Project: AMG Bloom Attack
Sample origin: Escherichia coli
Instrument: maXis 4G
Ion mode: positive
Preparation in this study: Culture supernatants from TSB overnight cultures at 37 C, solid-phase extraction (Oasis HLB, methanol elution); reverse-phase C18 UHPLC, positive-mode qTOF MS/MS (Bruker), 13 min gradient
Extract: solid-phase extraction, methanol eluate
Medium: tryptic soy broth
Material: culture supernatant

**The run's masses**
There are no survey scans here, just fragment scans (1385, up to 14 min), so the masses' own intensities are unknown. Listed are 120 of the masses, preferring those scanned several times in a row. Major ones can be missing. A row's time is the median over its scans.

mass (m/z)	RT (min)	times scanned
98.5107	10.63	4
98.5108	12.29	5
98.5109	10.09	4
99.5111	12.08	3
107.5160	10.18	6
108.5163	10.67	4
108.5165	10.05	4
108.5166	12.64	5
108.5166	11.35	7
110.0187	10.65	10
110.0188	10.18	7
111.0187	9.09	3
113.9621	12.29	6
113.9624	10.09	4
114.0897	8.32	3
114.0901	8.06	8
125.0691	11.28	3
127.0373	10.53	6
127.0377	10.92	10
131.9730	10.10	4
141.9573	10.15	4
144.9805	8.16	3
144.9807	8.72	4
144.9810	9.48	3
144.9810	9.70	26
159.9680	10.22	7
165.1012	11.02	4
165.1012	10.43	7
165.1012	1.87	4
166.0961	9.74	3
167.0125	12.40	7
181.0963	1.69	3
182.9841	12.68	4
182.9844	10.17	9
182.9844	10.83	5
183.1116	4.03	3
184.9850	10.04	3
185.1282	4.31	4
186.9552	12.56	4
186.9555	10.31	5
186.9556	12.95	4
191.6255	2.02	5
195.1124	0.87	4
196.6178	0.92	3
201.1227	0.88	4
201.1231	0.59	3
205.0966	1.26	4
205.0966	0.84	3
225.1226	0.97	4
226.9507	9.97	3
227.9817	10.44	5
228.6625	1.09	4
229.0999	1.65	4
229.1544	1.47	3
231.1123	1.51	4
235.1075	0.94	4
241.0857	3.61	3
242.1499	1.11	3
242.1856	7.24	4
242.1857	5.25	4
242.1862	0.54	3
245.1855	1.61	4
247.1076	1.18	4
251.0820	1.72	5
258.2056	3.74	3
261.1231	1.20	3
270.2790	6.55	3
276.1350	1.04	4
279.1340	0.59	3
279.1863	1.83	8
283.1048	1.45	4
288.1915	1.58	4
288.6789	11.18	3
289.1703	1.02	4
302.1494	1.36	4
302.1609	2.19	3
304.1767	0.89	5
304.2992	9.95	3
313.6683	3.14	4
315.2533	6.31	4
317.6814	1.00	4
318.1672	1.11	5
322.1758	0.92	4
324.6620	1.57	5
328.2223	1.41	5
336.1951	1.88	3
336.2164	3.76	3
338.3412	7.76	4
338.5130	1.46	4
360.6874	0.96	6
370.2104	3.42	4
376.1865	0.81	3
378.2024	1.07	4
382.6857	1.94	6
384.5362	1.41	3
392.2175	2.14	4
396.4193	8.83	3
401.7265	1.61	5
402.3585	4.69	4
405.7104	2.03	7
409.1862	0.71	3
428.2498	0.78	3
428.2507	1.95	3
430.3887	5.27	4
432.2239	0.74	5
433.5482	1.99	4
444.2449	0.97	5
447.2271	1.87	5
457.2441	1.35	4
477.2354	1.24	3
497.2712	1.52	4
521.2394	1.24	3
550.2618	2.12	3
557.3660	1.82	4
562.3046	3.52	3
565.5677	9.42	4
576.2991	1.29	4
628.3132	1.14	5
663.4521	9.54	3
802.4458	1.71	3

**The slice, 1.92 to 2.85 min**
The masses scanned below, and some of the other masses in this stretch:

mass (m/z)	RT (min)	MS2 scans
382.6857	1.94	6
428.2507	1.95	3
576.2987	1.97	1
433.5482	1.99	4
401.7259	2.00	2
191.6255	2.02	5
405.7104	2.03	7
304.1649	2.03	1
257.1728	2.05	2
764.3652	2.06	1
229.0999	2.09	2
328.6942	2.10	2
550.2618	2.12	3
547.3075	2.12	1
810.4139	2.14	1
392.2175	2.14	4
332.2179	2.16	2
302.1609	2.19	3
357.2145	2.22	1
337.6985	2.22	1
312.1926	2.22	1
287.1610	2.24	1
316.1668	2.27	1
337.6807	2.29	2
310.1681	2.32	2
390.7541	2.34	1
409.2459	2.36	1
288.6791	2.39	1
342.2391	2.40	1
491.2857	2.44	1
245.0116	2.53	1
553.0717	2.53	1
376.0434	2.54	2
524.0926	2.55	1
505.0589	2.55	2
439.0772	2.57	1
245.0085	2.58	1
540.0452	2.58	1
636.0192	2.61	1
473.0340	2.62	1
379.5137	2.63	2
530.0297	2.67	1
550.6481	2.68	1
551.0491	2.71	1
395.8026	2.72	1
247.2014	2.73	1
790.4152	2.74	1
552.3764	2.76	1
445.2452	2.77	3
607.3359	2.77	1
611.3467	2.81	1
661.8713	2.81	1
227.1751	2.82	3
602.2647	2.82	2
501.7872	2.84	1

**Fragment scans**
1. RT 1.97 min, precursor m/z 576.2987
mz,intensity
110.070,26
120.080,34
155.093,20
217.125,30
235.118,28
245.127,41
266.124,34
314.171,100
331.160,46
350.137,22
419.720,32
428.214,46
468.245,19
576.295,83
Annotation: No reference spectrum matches. No formula scored well. Small ions: 120.080 C8H10N+, 110.070 C5H8N3+. Possible markers: 120.080 (phenylalanine immonium), 110.070 (histidine immonium).

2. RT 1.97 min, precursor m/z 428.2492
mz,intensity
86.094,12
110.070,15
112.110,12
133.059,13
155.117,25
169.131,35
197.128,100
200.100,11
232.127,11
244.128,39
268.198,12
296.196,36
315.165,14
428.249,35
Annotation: C19H34N5O6+; most likely C19H33N5O6 as [M+H]+. No structure assigned. Confidence 0.78.
Assigned peaks: 110.070 C5H8N3+; 133.059 C4H9N2O3+; 155.117 C8H15N2O+; 197.128 C10H17N2O2+; 232.127 C9H18N3O4+ (C10H16N2O2 lost); 244.128 C10H18N3O4+ (C9H16N2O2 lost); 296.196 C15H26N3O3+ (C4H8N2O3 lost); 315.165 C13H23N4O5+ (C6H11NO lost); 428.249 C19H34N5O6+ precursor

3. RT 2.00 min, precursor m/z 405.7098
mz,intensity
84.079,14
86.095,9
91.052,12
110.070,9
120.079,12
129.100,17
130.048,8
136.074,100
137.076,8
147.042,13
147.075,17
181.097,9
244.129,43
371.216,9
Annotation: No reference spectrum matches. No formula scored well. Small ions: 147.075 C5H11N2O3+, 130.048 C5H8NO3+, 110.070 C5H8N3+.

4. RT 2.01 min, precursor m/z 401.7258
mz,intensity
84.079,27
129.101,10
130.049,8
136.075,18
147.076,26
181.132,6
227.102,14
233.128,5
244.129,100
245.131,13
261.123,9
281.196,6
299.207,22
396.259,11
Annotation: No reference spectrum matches. No formula scored well. Small ions: 147.076 C5H11N2O3+, 130.049 C5H8NO3+.

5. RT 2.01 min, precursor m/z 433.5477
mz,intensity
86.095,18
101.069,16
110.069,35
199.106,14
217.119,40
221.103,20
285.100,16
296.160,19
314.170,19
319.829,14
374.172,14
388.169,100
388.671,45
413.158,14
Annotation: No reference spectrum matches. No formula scored well.

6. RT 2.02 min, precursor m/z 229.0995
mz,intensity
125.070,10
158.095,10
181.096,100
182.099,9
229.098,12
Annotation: Tentatively cyclo(methionylpropyl), CSCCC1NC(=O)C2CCCN2C1=O or a related isomer (C10H16N2O2S, [M+H]+). Confidence 0.64. Class: Carboxylic acids and derivatives.
Assigned peaks: 125.070 C6H9N2O+ (C4H8OS lost); 181.096 C9H13N2O2+ (CH4S lost); 229.098 C10H17N2O2S+ precursor

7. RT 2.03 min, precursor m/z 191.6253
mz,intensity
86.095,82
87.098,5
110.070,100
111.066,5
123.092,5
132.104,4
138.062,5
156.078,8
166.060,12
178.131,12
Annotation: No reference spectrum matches. No formula scored well.

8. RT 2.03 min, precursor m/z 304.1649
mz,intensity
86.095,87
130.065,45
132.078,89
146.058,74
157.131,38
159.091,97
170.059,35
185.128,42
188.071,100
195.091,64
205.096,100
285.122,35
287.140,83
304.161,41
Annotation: Composition C16H22N3O3+; not identified further. This scan alone may not settle the call.

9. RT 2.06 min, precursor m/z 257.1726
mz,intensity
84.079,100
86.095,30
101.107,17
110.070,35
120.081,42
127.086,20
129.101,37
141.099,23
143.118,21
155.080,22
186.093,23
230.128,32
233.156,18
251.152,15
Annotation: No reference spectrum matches. No formula scored well. Small ions: 120.081 C8H10N+, 110.070 C5H8N3+, 101.107 C5H13N2+, 84.079 C5H10N+. Possible markers: 120.081 (phenylalanine immonium), 110.070 (histidine immonium), 84.079 (lysine or pipecolate immonium).

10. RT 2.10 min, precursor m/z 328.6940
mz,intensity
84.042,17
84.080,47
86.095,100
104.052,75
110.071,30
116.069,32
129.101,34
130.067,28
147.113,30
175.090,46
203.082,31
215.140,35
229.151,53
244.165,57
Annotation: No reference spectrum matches. No formula scored well. Small ions: 116.069 C5H10NO2+, 86.095 C5H12N+, 84.080 C5H10N+. Possible markers: 86.095 (leucine or isoleucine immonium), 84.080 (lysine or pipecolate immonium).

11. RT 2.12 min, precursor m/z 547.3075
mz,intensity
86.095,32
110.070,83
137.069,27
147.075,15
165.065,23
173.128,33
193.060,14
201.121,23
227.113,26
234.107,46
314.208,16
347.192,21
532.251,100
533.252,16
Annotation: C23H43N6O9+; most likely C23H42N6O9 as [M+H]+. No structure assigned. Confidence 0.93.
Assigned peaks: 110.070 C5H8N3+; 137.069 C7H9N2O+; 147.075 C5H11N2O3+; 165.065 C8H9N2O2+; 173.128 C8H17N2O2+; 193.060 C9H9N2O3+; 201.121 C9H17N2O3+; 227.113 C9H15N4O3+; 234.107 C8H16N3O5+

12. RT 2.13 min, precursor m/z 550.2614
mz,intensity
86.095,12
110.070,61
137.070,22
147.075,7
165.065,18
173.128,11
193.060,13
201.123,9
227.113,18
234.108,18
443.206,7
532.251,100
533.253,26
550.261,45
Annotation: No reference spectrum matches. Tentative formulas, best first: C27H35F3N5O4+ 0.11. Losses from the precursor: H2O to 532.251. Small ions: 147.075 C5H11N2O3+, 110.070 C5H8N3+. Possible markers: 110.070 (histidine immonium).

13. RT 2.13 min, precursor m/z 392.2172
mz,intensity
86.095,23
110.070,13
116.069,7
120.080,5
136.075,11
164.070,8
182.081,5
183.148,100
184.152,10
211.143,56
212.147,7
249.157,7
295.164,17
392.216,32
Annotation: Tentatively Pro-Leu-Tyr, CC(C)CC(NC(=O)C1CCCN1)C(=O)NC(Cc1ccc(O)cc1)C(=O)O or a related isomer (C20H29N3O5, [M+H]+). Confidence 0.51.
Possible structures for C20H29N3O5 [M+H]+ (probability): 14% Pro-Leu-Tyr, CC(C)CC(NC(=O)C1CCCN1)C(=O)NC(Cc1ccc(O)cc1)C(=O)O; 7% Pro-Ile-Tyr, CCC(C)C(NC(=O)C1CCCN1)C(=O)NC(Cc1ccc(O)cc1)C(=O)O; 79% none of these
Assigned peaks: 86.095 C5H12N+; 110.070 C5H8N3+; 116.069 C5H10NO2+; 120.080 C8H10N+; 136.075 C8H10NO+; 164.070 C9H10NO2+; 182.081 C9H12NO3+; 183.148 C10H19N2O+; 211.143 C11H19N2O2+ (C9H11NO3 lost); 249.157 C14H21N2O2+ (C6H9NO3 lost); 295.164 C15H23N2O4+ (C5H7NO lost); 392.216 C20H30N3O5+ precursor

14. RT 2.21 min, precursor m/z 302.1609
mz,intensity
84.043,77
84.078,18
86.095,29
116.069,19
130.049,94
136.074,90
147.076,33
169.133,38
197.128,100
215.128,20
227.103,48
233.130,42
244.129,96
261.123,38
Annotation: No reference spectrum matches. No formula scored well. Small ions: 130.049 C5H8NO3+, 86.095 C5H12N+, 84.043 C4H6NO+. Possible markers: 86.095 (leucine or isoleucine immonium), 84.043 (glutamate or glutamine fragment).

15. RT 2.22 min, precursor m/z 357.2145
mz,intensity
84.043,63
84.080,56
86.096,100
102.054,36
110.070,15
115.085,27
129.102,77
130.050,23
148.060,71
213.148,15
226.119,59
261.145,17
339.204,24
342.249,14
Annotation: C16H29N4O5+; most likely C16H28N4O5 as [M+H]+. No structure assigned. Confidence 0.86.
Assigned peaks: 84.043 C4H6NO+; 84.080 C5H10N+; 86.096 C5H12N+; 102.054 C4H8NO2+; 110.070 C5H8N3+; 115.085 C5H11N2O+; 129.102 C6H13N2O+; 130.050 C5H8NO3+; 148.060 C5H10NO4+; 213.148 C12H21O3+ (C4H8N4O2 lost); 261.145 C14H19N3O2+•

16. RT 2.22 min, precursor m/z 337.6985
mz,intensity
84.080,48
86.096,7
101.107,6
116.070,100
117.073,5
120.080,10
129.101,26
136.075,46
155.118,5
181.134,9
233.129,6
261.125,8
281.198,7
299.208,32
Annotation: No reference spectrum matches. No formula scored well. Small ions: 120.080 C8H10N+, 116.070 C5H10NO2+, 101.107 C5H13N2+, 86.096 C5H12N+, 84.080 C5H10N+. Possible markers: 84.080 (lysine or pipecolate immonium).

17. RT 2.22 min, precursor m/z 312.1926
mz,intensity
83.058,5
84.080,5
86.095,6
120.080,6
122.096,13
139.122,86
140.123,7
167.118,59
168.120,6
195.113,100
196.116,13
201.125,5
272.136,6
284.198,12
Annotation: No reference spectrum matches. No formula scored well. Losses from the precursor: CO to 284.198. Small ions: 139.122 C8H15N2+, 122.096 C8H12N+, 120.080 C8H10N+, 86.095 C5H12N+, 84.080 C5H10N+.

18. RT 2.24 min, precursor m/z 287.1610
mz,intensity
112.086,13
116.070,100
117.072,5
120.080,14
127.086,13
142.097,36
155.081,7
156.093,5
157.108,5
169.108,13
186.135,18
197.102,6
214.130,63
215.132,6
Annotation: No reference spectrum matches. No formula scored well. Small ions: 120.080 C8H10N+, 116.070 C5H10NO2+, 112.086 C5H10N3+.

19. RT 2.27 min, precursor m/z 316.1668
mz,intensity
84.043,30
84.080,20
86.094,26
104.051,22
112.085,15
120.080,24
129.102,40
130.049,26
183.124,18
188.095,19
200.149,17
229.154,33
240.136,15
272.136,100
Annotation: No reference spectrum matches. No formula scored well. Small ions: 130.049 C5H8NO3+, 129.102 C6H13N2O+, 120.080 C8H10N+, 84.080 C5H10N+, 84.043 C4H6NO+. Possible markers: 120.080 (phenylalanine immonium), 84.080 (lysine or pipecolate immonium), 84.043 (glutamate or glutamine fragment).

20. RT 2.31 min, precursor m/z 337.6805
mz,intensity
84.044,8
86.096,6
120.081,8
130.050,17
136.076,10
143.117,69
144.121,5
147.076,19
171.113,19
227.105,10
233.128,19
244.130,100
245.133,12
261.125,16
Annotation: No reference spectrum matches. No formula scored well. Small ions: 120.081 C8H10N+, 86.096 C5H12N+, 84.044 C4H6NO+.

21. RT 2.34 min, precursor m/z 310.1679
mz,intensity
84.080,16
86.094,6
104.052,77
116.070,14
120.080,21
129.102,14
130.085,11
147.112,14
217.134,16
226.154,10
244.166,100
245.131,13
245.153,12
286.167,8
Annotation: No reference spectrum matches. Tentative formulas, best first: C13H28NO5S+ 0.20. Small ions: 129.102 C6H13N2O+, 120.080 C8H10N+, 116.070 C5H10NO2+, 84.080 C5H10N+. Possible markers: 120.080 (phenylalanine immonium), 84.080 (lysine or pipecolate immonium).

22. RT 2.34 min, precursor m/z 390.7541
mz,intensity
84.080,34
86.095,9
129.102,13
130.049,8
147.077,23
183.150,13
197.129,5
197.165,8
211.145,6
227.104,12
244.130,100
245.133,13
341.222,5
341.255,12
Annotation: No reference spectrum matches. No formula scored well. Small ions: 130.049 C5H8NO3+, 86.095 C5H12N+, 84.080 C5H10N+. Possible markers: 84.080 (lysine or pipecolate immonium).

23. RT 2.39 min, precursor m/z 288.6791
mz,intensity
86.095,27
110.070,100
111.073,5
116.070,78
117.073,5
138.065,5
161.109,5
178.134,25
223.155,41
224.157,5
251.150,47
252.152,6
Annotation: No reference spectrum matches. No formula scored well. Small ions: 86.095 C5H12N+. Possible markers: 86.095 (leucine or isoleucine immonium).

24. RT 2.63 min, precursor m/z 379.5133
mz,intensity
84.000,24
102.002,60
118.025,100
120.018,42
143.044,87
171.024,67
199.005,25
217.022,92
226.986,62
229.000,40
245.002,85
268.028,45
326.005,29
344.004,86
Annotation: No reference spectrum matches. No formula scored well. Small ions: 143.044 C5H7N2O3+.

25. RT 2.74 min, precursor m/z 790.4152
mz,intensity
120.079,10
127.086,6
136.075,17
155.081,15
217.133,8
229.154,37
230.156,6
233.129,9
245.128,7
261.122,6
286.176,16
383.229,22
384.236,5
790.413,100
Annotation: [M+H]+ of C41H55N7O9; probably CCC(C)C(NC(=O)C1CCCN1C(=O)CNC(=O)C1CCCN1C(=O)C(Cc1ccccc1)NC(=O)C1CCCN1C(=O)C(N)Cc1ccc(O)cc1)C(=O)O or a near isomer. Confidence 0.71.
Assigned peaks: 127.086 C6H11N2O+; 136.075 C8H10NO+; 155.081 C7H11N2O2+; 217.133 C13H17N2O+; 229.154 C11H21N2O3+; 245.128 C14H17N2O2+; 261.122 C14H17N2O3+; 286.176 C14H20N7+; 790.413 C41H56N7O9+ precursor

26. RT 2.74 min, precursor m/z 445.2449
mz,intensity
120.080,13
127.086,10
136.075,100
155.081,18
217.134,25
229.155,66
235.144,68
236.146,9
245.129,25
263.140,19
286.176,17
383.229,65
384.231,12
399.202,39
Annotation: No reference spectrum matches. No formula scored well. Losses from the precursor: C2H6O to 399.202. Small ions: 127.086 C6H11N2O+, 120.080 C8H10N+.

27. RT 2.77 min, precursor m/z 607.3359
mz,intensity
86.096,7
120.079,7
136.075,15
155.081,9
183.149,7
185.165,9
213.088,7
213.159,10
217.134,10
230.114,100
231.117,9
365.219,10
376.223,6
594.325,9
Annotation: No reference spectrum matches. No formula scored well. Small ions: 120.079 C8H10N+, 86.096 C5H12N+.

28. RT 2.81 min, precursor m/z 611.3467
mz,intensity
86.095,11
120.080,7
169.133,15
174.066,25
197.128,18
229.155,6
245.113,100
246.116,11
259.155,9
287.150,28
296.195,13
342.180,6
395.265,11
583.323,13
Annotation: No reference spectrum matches. No formula scored well. Small ions: 169.133 C9H17N2O+, 120.080 C8H10N+, 86.095 C5H12N+.

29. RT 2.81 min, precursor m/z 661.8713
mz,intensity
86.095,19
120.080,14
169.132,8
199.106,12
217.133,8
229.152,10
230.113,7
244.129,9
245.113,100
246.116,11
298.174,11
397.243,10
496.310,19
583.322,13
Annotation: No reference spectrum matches. No formula scored well. Small ions: 120.080 C8H10N+, 86.095 C5H12N+. Possible markers: 86.095 (leucine or isoleucine immonium).

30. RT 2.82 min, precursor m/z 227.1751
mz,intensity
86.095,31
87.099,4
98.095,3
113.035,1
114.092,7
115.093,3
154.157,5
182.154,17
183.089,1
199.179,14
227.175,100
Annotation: Composition C12H23N2O2+; not identified further. This scan alone may not settle the call.

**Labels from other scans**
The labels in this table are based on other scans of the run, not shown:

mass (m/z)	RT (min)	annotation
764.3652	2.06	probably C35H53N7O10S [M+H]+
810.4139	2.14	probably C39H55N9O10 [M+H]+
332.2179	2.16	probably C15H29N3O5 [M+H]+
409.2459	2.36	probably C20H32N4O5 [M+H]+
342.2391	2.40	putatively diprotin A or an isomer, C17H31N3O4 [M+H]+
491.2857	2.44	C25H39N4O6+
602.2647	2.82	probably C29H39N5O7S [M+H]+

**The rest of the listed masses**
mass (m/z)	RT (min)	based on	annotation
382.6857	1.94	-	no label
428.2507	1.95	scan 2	probably C19H33N5O6 [M+H]+
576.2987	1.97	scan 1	no label
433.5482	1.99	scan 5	no label
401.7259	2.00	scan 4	no label
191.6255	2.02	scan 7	no label
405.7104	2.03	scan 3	no label
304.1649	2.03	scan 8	probably C16H22N3O3+
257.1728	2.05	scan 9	no label
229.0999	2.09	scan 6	tentatively cyclo(methionylpropyl) or an isomer, C10H16N2O2S [M+H]+
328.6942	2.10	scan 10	no label
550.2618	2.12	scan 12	no label
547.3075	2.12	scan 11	probably C23H42N6O9 [M+H]+
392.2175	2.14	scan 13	tentatively Pro-Leu-Tyr or an isomer, C20H29N3O5 [M+H]+
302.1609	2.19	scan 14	no label
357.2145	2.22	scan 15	probably C16H28N4O5 [M+H]+
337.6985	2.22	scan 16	no label
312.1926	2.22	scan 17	no label
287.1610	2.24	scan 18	no label
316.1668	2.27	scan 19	no label
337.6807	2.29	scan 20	no label
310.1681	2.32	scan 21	no label
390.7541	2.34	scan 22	no label
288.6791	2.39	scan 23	no label
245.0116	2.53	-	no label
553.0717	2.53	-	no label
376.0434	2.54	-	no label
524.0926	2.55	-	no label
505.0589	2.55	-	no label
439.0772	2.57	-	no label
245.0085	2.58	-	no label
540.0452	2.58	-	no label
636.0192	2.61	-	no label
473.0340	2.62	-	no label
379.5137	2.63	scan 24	no label
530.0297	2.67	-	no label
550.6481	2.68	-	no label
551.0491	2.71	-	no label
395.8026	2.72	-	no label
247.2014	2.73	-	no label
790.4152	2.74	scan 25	likely CCC(C)C(NC(=O)C1CCCN1C(=O)CNC(=O)C1CCCN1C(=O)C(Cc1ccccc1)NC(=O)C1CCCN1C(=O)C(N)Cc1ccc(O)cc1)C(=O)O or an isomer, C41H55N7O9 [M+H]+
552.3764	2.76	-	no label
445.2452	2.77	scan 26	no label
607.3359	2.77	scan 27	no label
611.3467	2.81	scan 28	no label
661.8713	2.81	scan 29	no label
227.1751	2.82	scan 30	probably C12H23N2O2+
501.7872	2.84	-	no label